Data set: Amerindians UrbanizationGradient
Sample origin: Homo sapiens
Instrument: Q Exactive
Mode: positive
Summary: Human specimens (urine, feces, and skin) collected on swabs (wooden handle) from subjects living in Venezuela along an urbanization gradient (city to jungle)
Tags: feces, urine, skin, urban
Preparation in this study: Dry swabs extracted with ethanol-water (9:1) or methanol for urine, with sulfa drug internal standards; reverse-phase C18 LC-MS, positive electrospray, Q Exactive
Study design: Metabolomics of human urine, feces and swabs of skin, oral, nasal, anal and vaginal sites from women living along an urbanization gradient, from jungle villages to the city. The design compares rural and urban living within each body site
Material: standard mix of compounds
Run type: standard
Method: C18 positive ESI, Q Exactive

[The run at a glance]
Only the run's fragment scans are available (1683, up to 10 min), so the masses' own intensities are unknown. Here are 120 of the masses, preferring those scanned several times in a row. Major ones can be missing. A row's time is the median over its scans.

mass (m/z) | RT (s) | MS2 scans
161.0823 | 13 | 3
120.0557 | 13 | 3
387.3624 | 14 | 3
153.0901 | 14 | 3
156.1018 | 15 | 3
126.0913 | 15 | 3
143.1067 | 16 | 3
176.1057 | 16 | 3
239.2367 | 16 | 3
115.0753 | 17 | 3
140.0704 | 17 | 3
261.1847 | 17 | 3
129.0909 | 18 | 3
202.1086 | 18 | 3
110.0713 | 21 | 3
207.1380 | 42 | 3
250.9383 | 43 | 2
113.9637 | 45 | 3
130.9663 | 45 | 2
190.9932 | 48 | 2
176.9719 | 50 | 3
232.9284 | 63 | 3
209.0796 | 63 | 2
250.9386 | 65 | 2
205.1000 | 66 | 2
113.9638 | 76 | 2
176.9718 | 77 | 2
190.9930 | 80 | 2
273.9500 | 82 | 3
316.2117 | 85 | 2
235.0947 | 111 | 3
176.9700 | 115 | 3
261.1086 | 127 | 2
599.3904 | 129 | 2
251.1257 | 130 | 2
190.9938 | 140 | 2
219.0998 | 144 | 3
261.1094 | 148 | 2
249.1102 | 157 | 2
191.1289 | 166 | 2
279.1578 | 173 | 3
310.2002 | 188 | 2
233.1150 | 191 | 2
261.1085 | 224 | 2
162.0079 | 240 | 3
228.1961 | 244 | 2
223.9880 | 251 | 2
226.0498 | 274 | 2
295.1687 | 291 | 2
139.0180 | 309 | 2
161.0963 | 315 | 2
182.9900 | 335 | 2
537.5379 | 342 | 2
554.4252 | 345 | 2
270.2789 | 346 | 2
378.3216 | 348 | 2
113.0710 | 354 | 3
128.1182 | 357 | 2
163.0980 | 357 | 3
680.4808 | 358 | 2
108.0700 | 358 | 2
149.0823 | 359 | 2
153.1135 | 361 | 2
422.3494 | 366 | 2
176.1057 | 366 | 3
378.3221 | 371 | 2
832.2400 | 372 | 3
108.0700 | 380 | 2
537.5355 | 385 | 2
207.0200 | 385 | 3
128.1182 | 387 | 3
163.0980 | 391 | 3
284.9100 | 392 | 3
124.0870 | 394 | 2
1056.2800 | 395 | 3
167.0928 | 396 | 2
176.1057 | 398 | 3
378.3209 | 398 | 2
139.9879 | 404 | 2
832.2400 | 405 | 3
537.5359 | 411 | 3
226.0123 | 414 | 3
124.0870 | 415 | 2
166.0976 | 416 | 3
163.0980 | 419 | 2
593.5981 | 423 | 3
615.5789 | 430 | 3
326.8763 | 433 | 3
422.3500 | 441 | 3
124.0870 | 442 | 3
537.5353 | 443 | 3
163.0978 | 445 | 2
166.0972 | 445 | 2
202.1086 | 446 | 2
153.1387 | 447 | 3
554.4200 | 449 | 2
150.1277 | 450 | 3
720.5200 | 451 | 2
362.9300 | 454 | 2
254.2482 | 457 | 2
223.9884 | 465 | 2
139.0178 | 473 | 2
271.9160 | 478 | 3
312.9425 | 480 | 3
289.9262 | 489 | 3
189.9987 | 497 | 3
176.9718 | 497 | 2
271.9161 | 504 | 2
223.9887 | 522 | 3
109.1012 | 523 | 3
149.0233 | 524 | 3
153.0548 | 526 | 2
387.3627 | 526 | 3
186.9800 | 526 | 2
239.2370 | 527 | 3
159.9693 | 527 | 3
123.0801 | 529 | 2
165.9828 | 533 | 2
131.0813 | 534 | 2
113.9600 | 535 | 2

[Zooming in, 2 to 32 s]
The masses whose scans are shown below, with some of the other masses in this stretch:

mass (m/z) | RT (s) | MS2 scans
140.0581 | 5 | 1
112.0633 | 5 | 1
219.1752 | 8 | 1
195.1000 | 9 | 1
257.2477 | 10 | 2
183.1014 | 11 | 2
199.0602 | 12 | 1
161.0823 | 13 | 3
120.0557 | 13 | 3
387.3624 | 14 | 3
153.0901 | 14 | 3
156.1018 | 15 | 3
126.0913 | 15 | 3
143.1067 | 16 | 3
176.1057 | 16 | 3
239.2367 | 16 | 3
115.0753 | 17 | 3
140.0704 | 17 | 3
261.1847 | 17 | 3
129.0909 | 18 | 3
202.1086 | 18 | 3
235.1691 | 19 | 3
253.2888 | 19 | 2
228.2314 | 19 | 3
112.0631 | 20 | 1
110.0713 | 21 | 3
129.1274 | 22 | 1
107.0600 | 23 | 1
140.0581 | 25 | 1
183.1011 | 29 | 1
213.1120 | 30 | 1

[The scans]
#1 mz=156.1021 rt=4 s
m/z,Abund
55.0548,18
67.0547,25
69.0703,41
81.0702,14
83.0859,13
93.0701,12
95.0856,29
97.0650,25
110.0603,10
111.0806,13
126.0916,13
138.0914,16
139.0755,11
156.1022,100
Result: Composition C8H14NO2+; not identified further. (p = 0.99).
Peak assignments:
- 55.0548 C4H7+
- 67.0547 C5H7+ (C3H7NO2 lost)
- 69.0703 C5H9+ (C3H5NO2 lost)
- 81.0702 C6H9+ (C2H5NO2 lost)
- 83.0859 C6H11+ (C2H3NO2 lost)
- 93.0701 C7H9+ (CH5NO2 lost)
- 95.0856 C7H11+ (CH3NO2 lost)
- 97.0650 C6H9O+ (C2H5NO lost)
- 110.0603 C6H8NO+ (C2H6O lost)
- 111.0806 C7H11O+ (CH3NO lost)
- 126.0916 C7H12NO+ (CH2O lost)
- 138.0914 C8H12NO+ (H2O lost)
- 139.0755 C8H11O2+ (NH3 lost)
- 156.1022 C8H14NO2+ precursor

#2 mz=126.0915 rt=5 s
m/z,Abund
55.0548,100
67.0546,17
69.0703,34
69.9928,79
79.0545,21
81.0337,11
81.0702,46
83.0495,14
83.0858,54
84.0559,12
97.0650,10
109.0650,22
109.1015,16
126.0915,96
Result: Composition C7H12NO+; not identified further. (p = 1.00).
Peak assignments:
- 55.0548 C4H7+ (C3H5NO lost)
- 67.0546 C5H7+ (C2H5NO lost)
- 69.0703 C5H9+ (C2H3NO lost)
- 79.0545 C6H7+ (CH5NO lost)
- 81.0337 C5H5O+ (C2H7N lost)
- 81.0702 C6H9+ (CH3NO lost)
- 83.0495 C5H7O+ (C2H5N lost)
- 83.0858 C6H11+ (HNCO lost)
- 97.0650 C6H9O+ (CH3N lost)
- 109.0650 C7H9O+ (NH3 lost)
- 126.0915 C7H12NO+ precursor

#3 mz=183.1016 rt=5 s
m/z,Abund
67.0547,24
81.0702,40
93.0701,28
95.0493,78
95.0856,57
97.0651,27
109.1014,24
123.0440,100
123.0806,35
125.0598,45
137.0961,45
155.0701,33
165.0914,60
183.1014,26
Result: Composition C10H15O3+; not identified further. (p = 1.00).
Peak assignments:
- 67.0547 C5H7+
- 81.0702 C6H9+
- 93.0701 C7H9+ (C3H6O3 lost)
- 95.0493 C6H7O+ (C4H8O2 lost)
- 95.0856 C7H11+ (C3H4O3 lost)
- 97.0651 C6H9O+ (C4H6O2 lost)
- 109.1014 C8H13+ (C2H2O3 lost)
- 123.0440 C7H7O2+ (C3H8O lost)
- 123.0806 C8H11O+ (C2H4O2 lost)
- 125.0598 C7H9O2+ (C3H6O lost)
- 137.0961 C9H13O+ (CH2O2 lost)
- 155.0701 C8H11O3+ (C2H4 lost)
- 165.0914 C10H13O2+ (H2O lost)
- 183.1014 C10H15O3+ precursor

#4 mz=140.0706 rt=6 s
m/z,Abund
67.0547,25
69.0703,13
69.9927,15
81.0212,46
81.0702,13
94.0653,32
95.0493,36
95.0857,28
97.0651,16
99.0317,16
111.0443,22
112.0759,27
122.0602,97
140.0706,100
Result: Composition C7H10NO2+; not identified further. (p = 0.98).
Peak assignments:
- 67.0547 C5H7+ (C2H3NO2 lost)
- 69.0703 C5H9+ (C2HNO2 lost)
- 69.9927 C2NO2+ (C5H10 lost)
- 81.0212 C4H3NO+•
- 81.0702 C6H9+ (CHNO2 lost)
- 94.0653 C6H8N+ (CH2O2 lost)
- 95.0493 C6H7O+ (CH3NO lost)
- 97.0651 C6H9O+ (HNCO lost)
- 111.0443 C6H7O2+ (CH3N lost)
- 112.0759 C6H10NO+ (CO lost)
- 122.0602 C7H8NO+ (H2O lost)
- 140.0706 C7H10NO2+ precursor

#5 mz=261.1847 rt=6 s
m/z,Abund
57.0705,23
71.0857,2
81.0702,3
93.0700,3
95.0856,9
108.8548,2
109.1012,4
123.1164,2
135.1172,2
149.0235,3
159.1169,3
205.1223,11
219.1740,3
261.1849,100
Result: Composition C17H25O2+; not identified further. (p = 0.99).
Candidates for C17H24O2 [M+H]+, with the chance of each:
- 1-(3,5-ditert-butyl-4-hydroxyphenyl)prop-2-en-1-one, C=CC(=O)c1cc(C(C)(C)C)c(O)c(C(C)(C)C)c1 (0.08)
- 6,8-ditert-butyl-3,4-dihydrochromen-2-one, CC(C)(C)c1cc2c(c(C(C)(C)C)c1)OC(=O)CC2 (0.03)
- CC(=O)c1cc(C(C)(C)C)c(C=O)c(C(C)(C)C)c1 (in silico) (0.03)
- none of these (0.86)
Peak assignments:
- 57.0705 C4H9+
- 71.0857 C5H11+
- 81.0702 C6H9+
- 93.0700 C7H9+
- 95.0856 C7H11+
- 109.1012 C8H13+
- 123.1164 C9H15+
- 135.1172 C10H15+
- 159.1169 C12H15+
- 205.1223 C13H17O2+ (C4H8 lost)
- 219.1740 C15H23O+ (C2H2O lost)
- 261.1849 C17H25O2+ precursor

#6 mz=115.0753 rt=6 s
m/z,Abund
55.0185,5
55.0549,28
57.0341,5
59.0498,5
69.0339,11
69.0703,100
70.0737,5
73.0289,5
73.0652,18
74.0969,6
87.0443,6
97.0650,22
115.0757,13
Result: Likely formula C6H10O2 ([M+H]+, ion C6H11O2+). (p = 0.99). Class: Lactones.
Peak assignments:
- 55.0185 C3H3O+ (C3H8O lost)
- 55.0549 C4H7+ (C2H4O2 lost)
- 57.0341 C3H5O+ (C3H6O lost)
- 59.0498 C3H7O+ (C3H4O lost)
- 69.0339 C4H5O+ (C2H6O lost)
- 69.0703 C5H9+ (CH2O2 lost)
- 73.0289 C3H5O2+ (C3H6 lost)
- 73.0652 C4H9O+ (C2H2O lost)
- 87.0443 C4H7O2+ (C2H4 lost)
- 97.0650 C6H9O+ (H2O lost)
- 115.0757 C6H11O2+ precursor

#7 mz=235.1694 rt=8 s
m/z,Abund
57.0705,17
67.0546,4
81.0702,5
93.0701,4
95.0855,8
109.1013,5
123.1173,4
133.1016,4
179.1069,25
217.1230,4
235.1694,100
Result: Composition C15H23O2+; not identified further. (p = 1.00).
Peak assignments:
- 57.0705 C4H9+
- 67.0546 C5H7+
- 81.0702 C6H9+
- 93.0701 C7H9+
- 95.0855 C7H11+
- 109.1013 C8H13+
- 123.1173 C9H15+
- 133.1016 C10H13+
- 179.1069 C11H15O2+ (C4H8 lost)
- 235.1694 C15H23O2+ precursor

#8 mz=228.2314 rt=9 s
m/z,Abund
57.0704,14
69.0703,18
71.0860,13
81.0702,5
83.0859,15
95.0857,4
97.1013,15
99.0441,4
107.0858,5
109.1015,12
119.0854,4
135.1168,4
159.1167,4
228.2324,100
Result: Composition C14H30NO+; not identified further. (p = 0.95).
Peak assignments:
- 57.0704 C4H9+
- 69.0703 C5H9+
- 71.0860 C5H11+
- 81.0702 C6H9+
- 83.0859 C6H11+
- 95.0857 C7H11+
- 97.1013 C7H13+
- 107.0858 C8H11+
- 109.1015 C8H13+
- 228.2324 C14H30NO+ precursor

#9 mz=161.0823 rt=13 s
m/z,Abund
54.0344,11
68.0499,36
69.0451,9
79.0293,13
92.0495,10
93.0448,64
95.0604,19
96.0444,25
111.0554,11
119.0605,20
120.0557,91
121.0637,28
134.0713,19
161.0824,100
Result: Composition C8H9N4+; not identified further. (p = 1.00).
Peak assignments:
- 54.0344 C3H4N+
- 68.0499 C4H6N+ (C4H3N3 lost)
- 69.0451 C3H5N2+ (C5H4N2 lost)
- 79.0293 C4H3N2+ (C4H6N2 lost)
- 92.0495 C6H6N+ (C2H3N3 lost)
- 93.0448 C5H5N2+ (C3H4N2 lost)
- 95.0604 C5H7N2+ (C3H2N2 lost)
- 119.0605 C7H7N2+ (CH2N2 lost)
- 120.0557 C6H6N3+ (C2H3N lost)
- 121.0637 C6H7N3+•
- 134.0713 C7H8N3+ (HCN lost)
- 161.0824 C8H9N4+ precursor

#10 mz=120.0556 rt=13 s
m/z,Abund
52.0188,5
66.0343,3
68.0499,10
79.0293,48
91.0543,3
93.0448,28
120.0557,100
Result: Composition C6H6N3+; not identified further. (p = 1.00).
Peak assignments:
- 52.0188 C3H2N+ (C3H4N2 lost)
- 66.0343 C4H4N+ (C2H2N2 lost)
- 79.0293 C4H3N2+ (C2H3N lost)
- 93.0448 C5H5N2+ (HCN lost)
- 120.0557 C6H6N3+ precursor

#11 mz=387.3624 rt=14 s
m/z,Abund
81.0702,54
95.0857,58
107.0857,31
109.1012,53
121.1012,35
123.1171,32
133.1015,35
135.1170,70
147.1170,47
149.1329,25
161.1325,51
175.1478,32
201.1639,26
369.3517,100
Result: Likely formula C27H46O ([M+H]+, ion C27H47O+). (p = 0.96).
Candidates for C27H46O [M+H]+, with the chance of each:
- Cholestan-3-One, CC(C)CCCC(C)C1CCC2C3CCC4CC(=O)CCC4(C)C3CCC12C (0.17)
- CC(C)CCCC(C)C1CCC2C3CCC4CC(O)CCC45CC35CCC12C (0.05)
- none of these (0.78)
Peak assignments:
- 81.0702 C6H9+
- 95.0857 C7H11+
- 107.0857 C8H11+
- 109.1012 C8H13+
- 121.1012 C9H13+
- 123.1171 C9H15+
- 133.1015 C10H13+
- 135.1170 C10H15+
- 147.1170 C11H15+
- 149.1329 C11H17+
- 161.1325 C12H17+
- 175.1478 C13H19+
- 201.1639 C15H21+
- 369.3517 C27H45+ (H2O lost)

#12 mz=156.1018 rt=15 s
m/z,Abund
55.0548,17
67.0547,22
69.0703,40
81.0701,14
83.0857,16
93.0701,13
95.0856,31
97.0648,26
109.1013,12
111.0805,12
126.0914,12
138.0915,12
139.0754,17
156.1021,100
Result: Composition C8H14NO2+; not identified further. (p = 0.99).
Peak assignments:
- 55.0548 C4H7+
- 67.0547 C5H7+ (C3H7NO2 lost)
- 69.0703 C5H9+ (C3H5NO2 lost)
- 81.0701 C6H9+ (C2H5NO2 lost)
- 83.0857 C6H11+ (C2H3NO2 lost)
- 93.0701 C7H9+ (CH5NO2 lost)
- 95.0856 C7H11+ (CH3NO2 lost)
- 97.0648 C6H9O+ (C2H5NO lost)
- 111.0805 C7H11O+ (CH3NO lost)
- 126.0914 C7H12NO+ (CH2O lost)
- 138.0915 C8H12NO+ (H2O lost)
- 139.0754 C8H11O2+ (NH3 lost)
- 156.1021 C8H14NO2+ precursor

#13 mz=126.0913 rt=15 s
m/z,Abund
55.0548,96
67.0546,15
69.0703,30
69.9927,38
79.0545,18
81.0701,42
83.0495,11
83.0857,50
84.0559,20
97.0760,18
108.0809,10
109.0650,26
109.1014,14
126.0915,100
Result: Composition C7H12NO+; not identified further. (p = 1.00).
Candidates for C7H11NO [M+H]+, with the chance of each:
- cyclohexyl isocyanate, O=C=NC1CCCCC1 (0.28)
- 5-ethenyl-5-methylpyrrolidin-2-one, C=CC1(C)CCC(=O)N1 (0.05)
- none of these (0.67)
Peak assignments:
- 55.0548 C4H7+ (C3H5NO lost)
- 67.0546 C5H7+ (C2H5NO lost)
- 69.0703 C5H9+ (C2H3NO lost)
- 79.0545 C6H7+ (CH5NO lost)
- 81.0701 C6H9+ (CH3NO lost)
- 83.0495 C5H7O+ (C2H5N lost)
- 83.0857 C6H11+ (HNCO lost)
- 108.0809 C7H10N+ (H2O lost)
- 109.0650 C7H9O+ (NH3 lost)
- 126.0915 C7H12NO+ precursor

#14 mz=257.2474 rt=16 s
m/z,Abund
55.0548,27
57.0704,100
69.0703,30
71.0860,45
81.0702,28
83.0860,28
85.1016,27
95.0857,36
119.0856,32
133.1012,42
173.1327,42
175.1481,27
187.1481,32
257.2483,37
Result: Composition C16H33O2+; not identified further. (p = 1.00).
Candidates for C16H32O2 [M+H]+, with the chance of each:
- Palmitic acid, CCCCCCCCCCCCCCCC(=O)O (0.04)
- CC(C)CCCC(C)CCCC(C)CCC(=O)O (0.04)
- none of these (0.92)
Peak assignments:
- 55.0548 C4H7+
- 57.0704 C4H9+
- 69.0703 C5H9+
- 71.0860 C5H11+
- 81.0702 C6H9+
- 83.0860 C6H11+
- 85.1016 C6H13+
- 95.0857 C7H11+
- 257.2483 C16H33O2+ precursor

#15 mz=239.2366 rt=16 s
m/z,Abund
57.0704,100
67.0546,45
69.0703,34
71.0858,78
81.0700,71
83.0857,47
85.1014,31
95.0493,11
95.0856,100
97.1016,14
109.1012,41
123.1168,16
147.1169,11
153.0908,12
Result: Composition C16H31O+; not identified further. (p = 1.00).
Peak assignments:
- 57.0704 C4H9+
- 67.0546 C5H7+
- 69.0703 C5H9+
- 71.0858 C5H11+
- 81.0700 C6H9+
- 83.0857 C6H11+
- 85.1014 C6H13+
- 95.0856 C7H11+
- 97.1016 C7H13+
- 109.1012 C8H13+
- 123.1168 C9H15+

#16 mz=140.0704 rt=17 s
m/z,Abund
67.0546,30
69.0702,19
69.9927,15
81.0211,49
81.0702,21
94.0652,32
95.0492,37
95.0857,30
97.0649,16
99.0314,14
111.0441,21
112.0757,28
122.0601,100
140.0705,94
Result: Composition C7H10NO2+; not identified further. (p = 0.98).
Peak assignments:
- 67.0546 C5H7+ (C2H3NO2 lost)
- 69.0702 C5H9+ (C2HNO2 lost)
- 69.9927 C2NO2+ (C5H10 lost)
- 81.0211 C4H3NO+•
- 81.0702 C6H9+ (CHNO2 lost)
- 94.0652 C6H8N+ (CH2O2 lost)
- 95.0492 C6H7O+ (CH3NO lost)
- 97.0649 C6H9O+ (HNCO lost)
- 111.0441 C6H7O2+ (CH3N lost)
- 112.0757 C6H10NO+ (CO lost)
- 122.0601 C7H8NO+ (H2O lost)
- 140.0705 C7H10NO2+ precursor

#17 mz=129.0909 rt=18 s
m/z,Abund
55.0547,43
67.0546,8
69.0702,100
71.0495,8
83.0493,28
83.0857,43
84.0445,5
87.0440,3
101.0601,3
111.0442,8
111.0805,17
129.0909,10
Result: Likely formula C7H12O2 ([M+H]+, ion C7H13O2+). (p = 0.89).
Peak assignments:
- 55.0547 C4H7+ (C3H6O2 lost)
- 67.0546 C5H7+ (C2H6O2 lost)
- 69.0702 C5H9+ (C2H4O2 lost)
- 71.0495 C4H7O+ (C3H6O lost)
- 83.0493 C5H7O+ (C2H6O lost)
- 83.0857 C6H11+ (CH2O2 lost)
- 111.0805 C7H11O+ (H2O lost)
- 129.0909 C7H13O2+ precursor

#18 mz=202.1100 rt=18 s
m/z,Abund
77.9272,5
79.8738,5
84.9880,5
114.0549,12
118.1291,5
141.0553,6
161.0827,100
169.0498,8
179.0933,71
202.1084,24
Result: Composition C10H12N5+; not identified further. (p = 0.99).
Peak assignments:
- 161.0827 C8H9N4+ (C2H3N lost)
- 202.1084 C10H12N5+ precursor

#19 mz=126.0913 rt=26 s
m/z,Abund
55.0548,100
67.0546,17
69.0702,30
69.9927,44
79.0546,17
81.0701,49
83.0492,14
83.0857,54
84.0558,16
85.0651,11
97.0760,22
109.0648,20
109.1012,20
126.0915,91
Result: Composition C7H12NO+; not identified further. (p = 1.00).
Peak assignments:
- 55.0548 C4H7+ (C3H5NO lost)
- 67.0546 C5H7+ (C2H5NO lost)
- 69.0702 C5H9+ (C2H3NO lost)
- 79.0546 C6H7+ (CH5NO lost)
- 81.0701 C6H9+ (CH3NO lost)
- 83.0492 C5H7O+ (C2H5N lost)
- 83.0857 C6H11+ (HNCO lost)
- 85.0651 C5H9O+ (C2H3N lost)
- 109.0648 C7H9O+ (NH3 lost)
- 126.0915 C7H12NO+ precursor

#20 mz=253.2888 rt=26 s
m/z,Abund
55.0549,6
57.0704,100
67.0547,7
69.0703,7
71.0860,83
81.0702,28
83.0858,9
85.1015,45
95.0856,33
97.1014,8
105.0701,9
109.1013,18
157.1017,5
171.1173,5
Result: Composition C18H37+; not identified further. (p = 1.00).
Peak assignments:
- 55.0549 C4H7+
- 57.0704 C4H9+
- 69.0703 C5H9+
- 71.0860 C5H11+
- 83.0858 C6H11+
- 85.1015 C6H13+
- 97.1014 C7H13+

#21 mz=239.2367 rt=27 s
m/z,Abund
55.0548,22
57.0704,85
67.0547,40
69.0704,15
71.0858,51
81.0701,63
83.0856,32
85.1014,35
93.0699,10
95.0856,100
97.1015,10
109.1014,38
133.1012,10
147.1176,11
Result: Composition C16H31O+; not identified further. (p = 1.00).
Peak assignments:
- 55.0548 C4H7+
- 57.0704 C4H9+
- 67.0547 C5H7+
- 69.0704 C5H9+
- 71.0858 C5H11+
- 81.0701 C6H9+
- 83.0856 C6H11+
- 85.1014 C6H13+
- 93.0699 C7H9+
- 95.0856 C7H11+
- 97.1015 C7H13+
- 109.1014 C8H13+

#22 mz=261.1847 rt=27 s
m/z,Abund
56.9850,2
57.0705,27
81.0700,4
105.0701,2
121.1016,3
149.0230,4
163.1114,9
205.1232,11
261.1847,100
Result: Composition C17H25O2+; not identified further. (p = 0.99).
Candidates for C17H24O2 [M+H]+, with the chance of each:
- 1-(3,5-ditert-butyl-4-hydroxyphenyl)prop-2-en-1-one, C=CC(=O)c1cc(C(C)(C)C)c(O)c(C(C)(C)C)c1 (0.08)
- 6,8-ditert-butyl-3,4-dihydrochromen-2-one, CC(C)(C)c1cc2c(c(C(C)(C)C)c1)OC(=O)CC2 (0.03)
- CC(=O)c1cc(C(C)(C)C)c(C=O)c(C(C)(C)C)c1 (in silico) (0.03)
- none of these (0.86)
Peak assignments:
- 57.0705 C4H9+
- 81.0700 C6H9+
- 105.0701 C8H9+
- 121.1016 C9H13+
- 163.1114 C11H15O+ (C6H10O lost)
- 205.1232 C13H17O2+ (C4H8 lost)
- 261.1847 C17H25O2+ precursor

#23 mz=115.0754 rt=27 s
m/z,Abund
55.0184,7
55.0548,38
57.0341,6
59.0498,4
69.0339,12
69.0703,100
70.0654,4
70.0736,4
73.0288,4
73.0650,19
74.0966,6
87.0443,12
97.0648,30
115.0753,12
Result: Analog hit: Mevalolactone | CC1(O)CCOC(=O)C1 | [M+H]+ | delta -15.9949 | -O. Ion C6H11O2+, neutral C6H10O2. Suggests one oxygen fewer (a deoxy form). The link is tentative.
Peak assignments:
- 55.0548 C4H7+ (C2H4O2 lost)
- 59.0498 C3H7O+ (C3H4O lost)
- 69.0339 C4H5O+ (C2H6O lost)
- 69.0703 C5H9+ (CH2O2 lost)
- 73.0650 C4H9O+ (C2H2O lost)
- 87.0443 C4H7O2+ (C2H4 lost)
- 97.0648 C6H9O+ (H2O lost)
- 115.0753 C6H11O2+ precursor

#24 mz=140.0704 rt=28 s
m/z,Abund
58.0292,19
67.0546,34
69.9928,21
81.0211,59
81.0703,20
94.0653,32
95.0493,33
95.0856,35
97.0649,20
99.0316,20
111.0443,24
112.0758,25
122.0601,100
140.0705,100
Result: Composition C7H10NO2+; not identified further. (p = 0.98).
Peak assignments:
- 58.0292 C2H4NO+ (C5H6O lost)
- 67.0546 C5H7+ (C2H3NO2 lost)
- 69.9928 C2NO2+ (C5H10 lost)
- 81.0211 C4H3NO+•
- 81.0703 C6H9+ (CHNO2 lost)
- 94.0653 C6H8N+ (CH2O2 lost)
- 95.0493 C6H7O+ (CH3NO lost)
- 97.0649 C6H9O+ (HNCO lost)
- 111.0443 C6H7O2+ (CH3N lost)
- 112.0758 C6H10NO+ (CO lost)
- 122.0601 C7H8NO+ (H2O lost)
- 140.0705 C7H10NO2+ precursor

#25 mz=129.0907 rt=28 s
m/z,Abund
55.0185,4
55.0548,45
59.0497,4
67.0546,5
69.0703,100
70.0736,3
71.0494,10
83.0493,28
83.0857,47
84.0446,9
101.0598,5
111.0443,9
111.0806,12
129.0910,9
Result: Likely formula C7H12O2 ([M+H]+, ion C7H13O2+). (p = 0.89).
Peak assignments:
- 55.0548 C4H7+ (C3H6O2 lost)
- 59.0497 C3H7O+ (C4H6O lost)
- 67.0546 C5H7+ (C2H6O2 lost)
- 69.0703 C5H9+ (C2H4O2 lost)
- 71.0494 C4H7O+ (C3H6O lost)
- 83.0493 C5H7O+ (C2H6O lost)
- 83.0857 C6H11+ (CH2O2 lost)
- 101.0598 C5H9O2+ (C2H4 lost)
- 111.0806 C7H11O+ (H2O lost)
- 129.0910 C7H13O2+ precursor

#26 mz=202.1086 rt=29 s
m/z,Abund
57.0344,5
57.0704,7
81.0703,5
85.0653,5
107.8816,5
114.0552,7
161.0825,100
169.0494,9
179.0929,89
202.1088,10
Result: Composition C10H12N5+; not identified further. (p = 0.99).
Peak assignments:
- 57.0704 C4H9+
- 81.0703 C6H9+
- 161.0825 C8H9N4+ (C2H3N lost)
- 202.1088 C10H12N5+ precursor

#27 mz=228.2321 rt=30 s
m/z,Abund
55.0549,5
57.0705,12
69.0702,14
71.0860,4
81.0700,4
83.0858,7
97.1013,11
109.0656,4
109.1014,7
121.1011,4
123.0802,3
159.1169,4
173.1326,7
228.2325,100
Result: Composition C14H30NO+; not identified further. (p = 0.95).
Peak assignments:
- 55.0549 C4H7+
- 57.0705 C4H9+
- 69.0702 C5H9+
- 71.0860 C5H11+
- 81.0700 C6H9+
- 83.0858 C6H11+
- 97.1013 C7H13+
- 109.1014 C8H13+
- 121.1011 C9H13+
- 228.2325 C14H30NO+ precursor

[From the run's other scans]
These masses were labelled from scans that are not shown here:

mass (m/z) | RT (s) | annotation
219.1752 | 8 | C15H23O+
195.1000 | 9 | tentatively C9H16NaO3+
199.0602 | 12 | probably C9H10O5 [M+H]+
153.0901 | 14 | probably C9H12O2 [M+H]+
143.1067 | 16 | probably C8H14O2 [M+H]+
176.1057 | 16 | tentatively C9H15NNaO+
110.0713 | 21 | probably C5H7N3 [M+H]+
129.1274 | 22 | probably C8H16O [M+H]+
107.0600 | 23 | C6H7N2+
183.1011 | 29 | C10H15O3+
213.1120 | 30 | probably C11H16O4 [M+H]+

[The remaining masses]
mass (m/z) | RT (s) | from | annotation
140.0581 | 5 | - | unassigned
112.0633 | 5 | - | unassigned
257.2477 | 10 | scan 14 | C16H33O2+
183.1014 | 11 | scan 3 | C10H15O3+
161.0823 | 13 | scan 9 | C8H9N4+
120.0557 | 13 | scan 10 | C6H6N3+
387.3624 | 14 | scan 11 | probably C27H46O [M+H]+
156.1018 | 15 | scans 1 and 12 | C8H14NO2+
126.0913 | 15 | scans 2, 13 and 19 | C7H12NO+
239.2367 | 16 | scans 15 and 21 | C16H31O+
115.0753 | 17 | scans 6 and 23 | probably C6H10O2 [M+H]+
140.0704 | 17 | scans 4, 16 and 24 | C7H10NO2+
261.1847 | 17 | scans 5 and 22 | C17H25O2+
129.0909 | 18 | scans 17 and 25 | probably C7H12O2 [M+H]+
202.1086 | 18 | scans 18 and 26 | C10H12N5+
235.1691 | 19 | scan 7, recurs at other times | C15H23O2+ (perhaps background, or a peak's tail)
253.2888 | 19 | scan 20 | C18H37+
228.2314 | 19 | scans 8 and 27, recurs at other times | C14H30NO+ (perhaps background, or a peak's tail)
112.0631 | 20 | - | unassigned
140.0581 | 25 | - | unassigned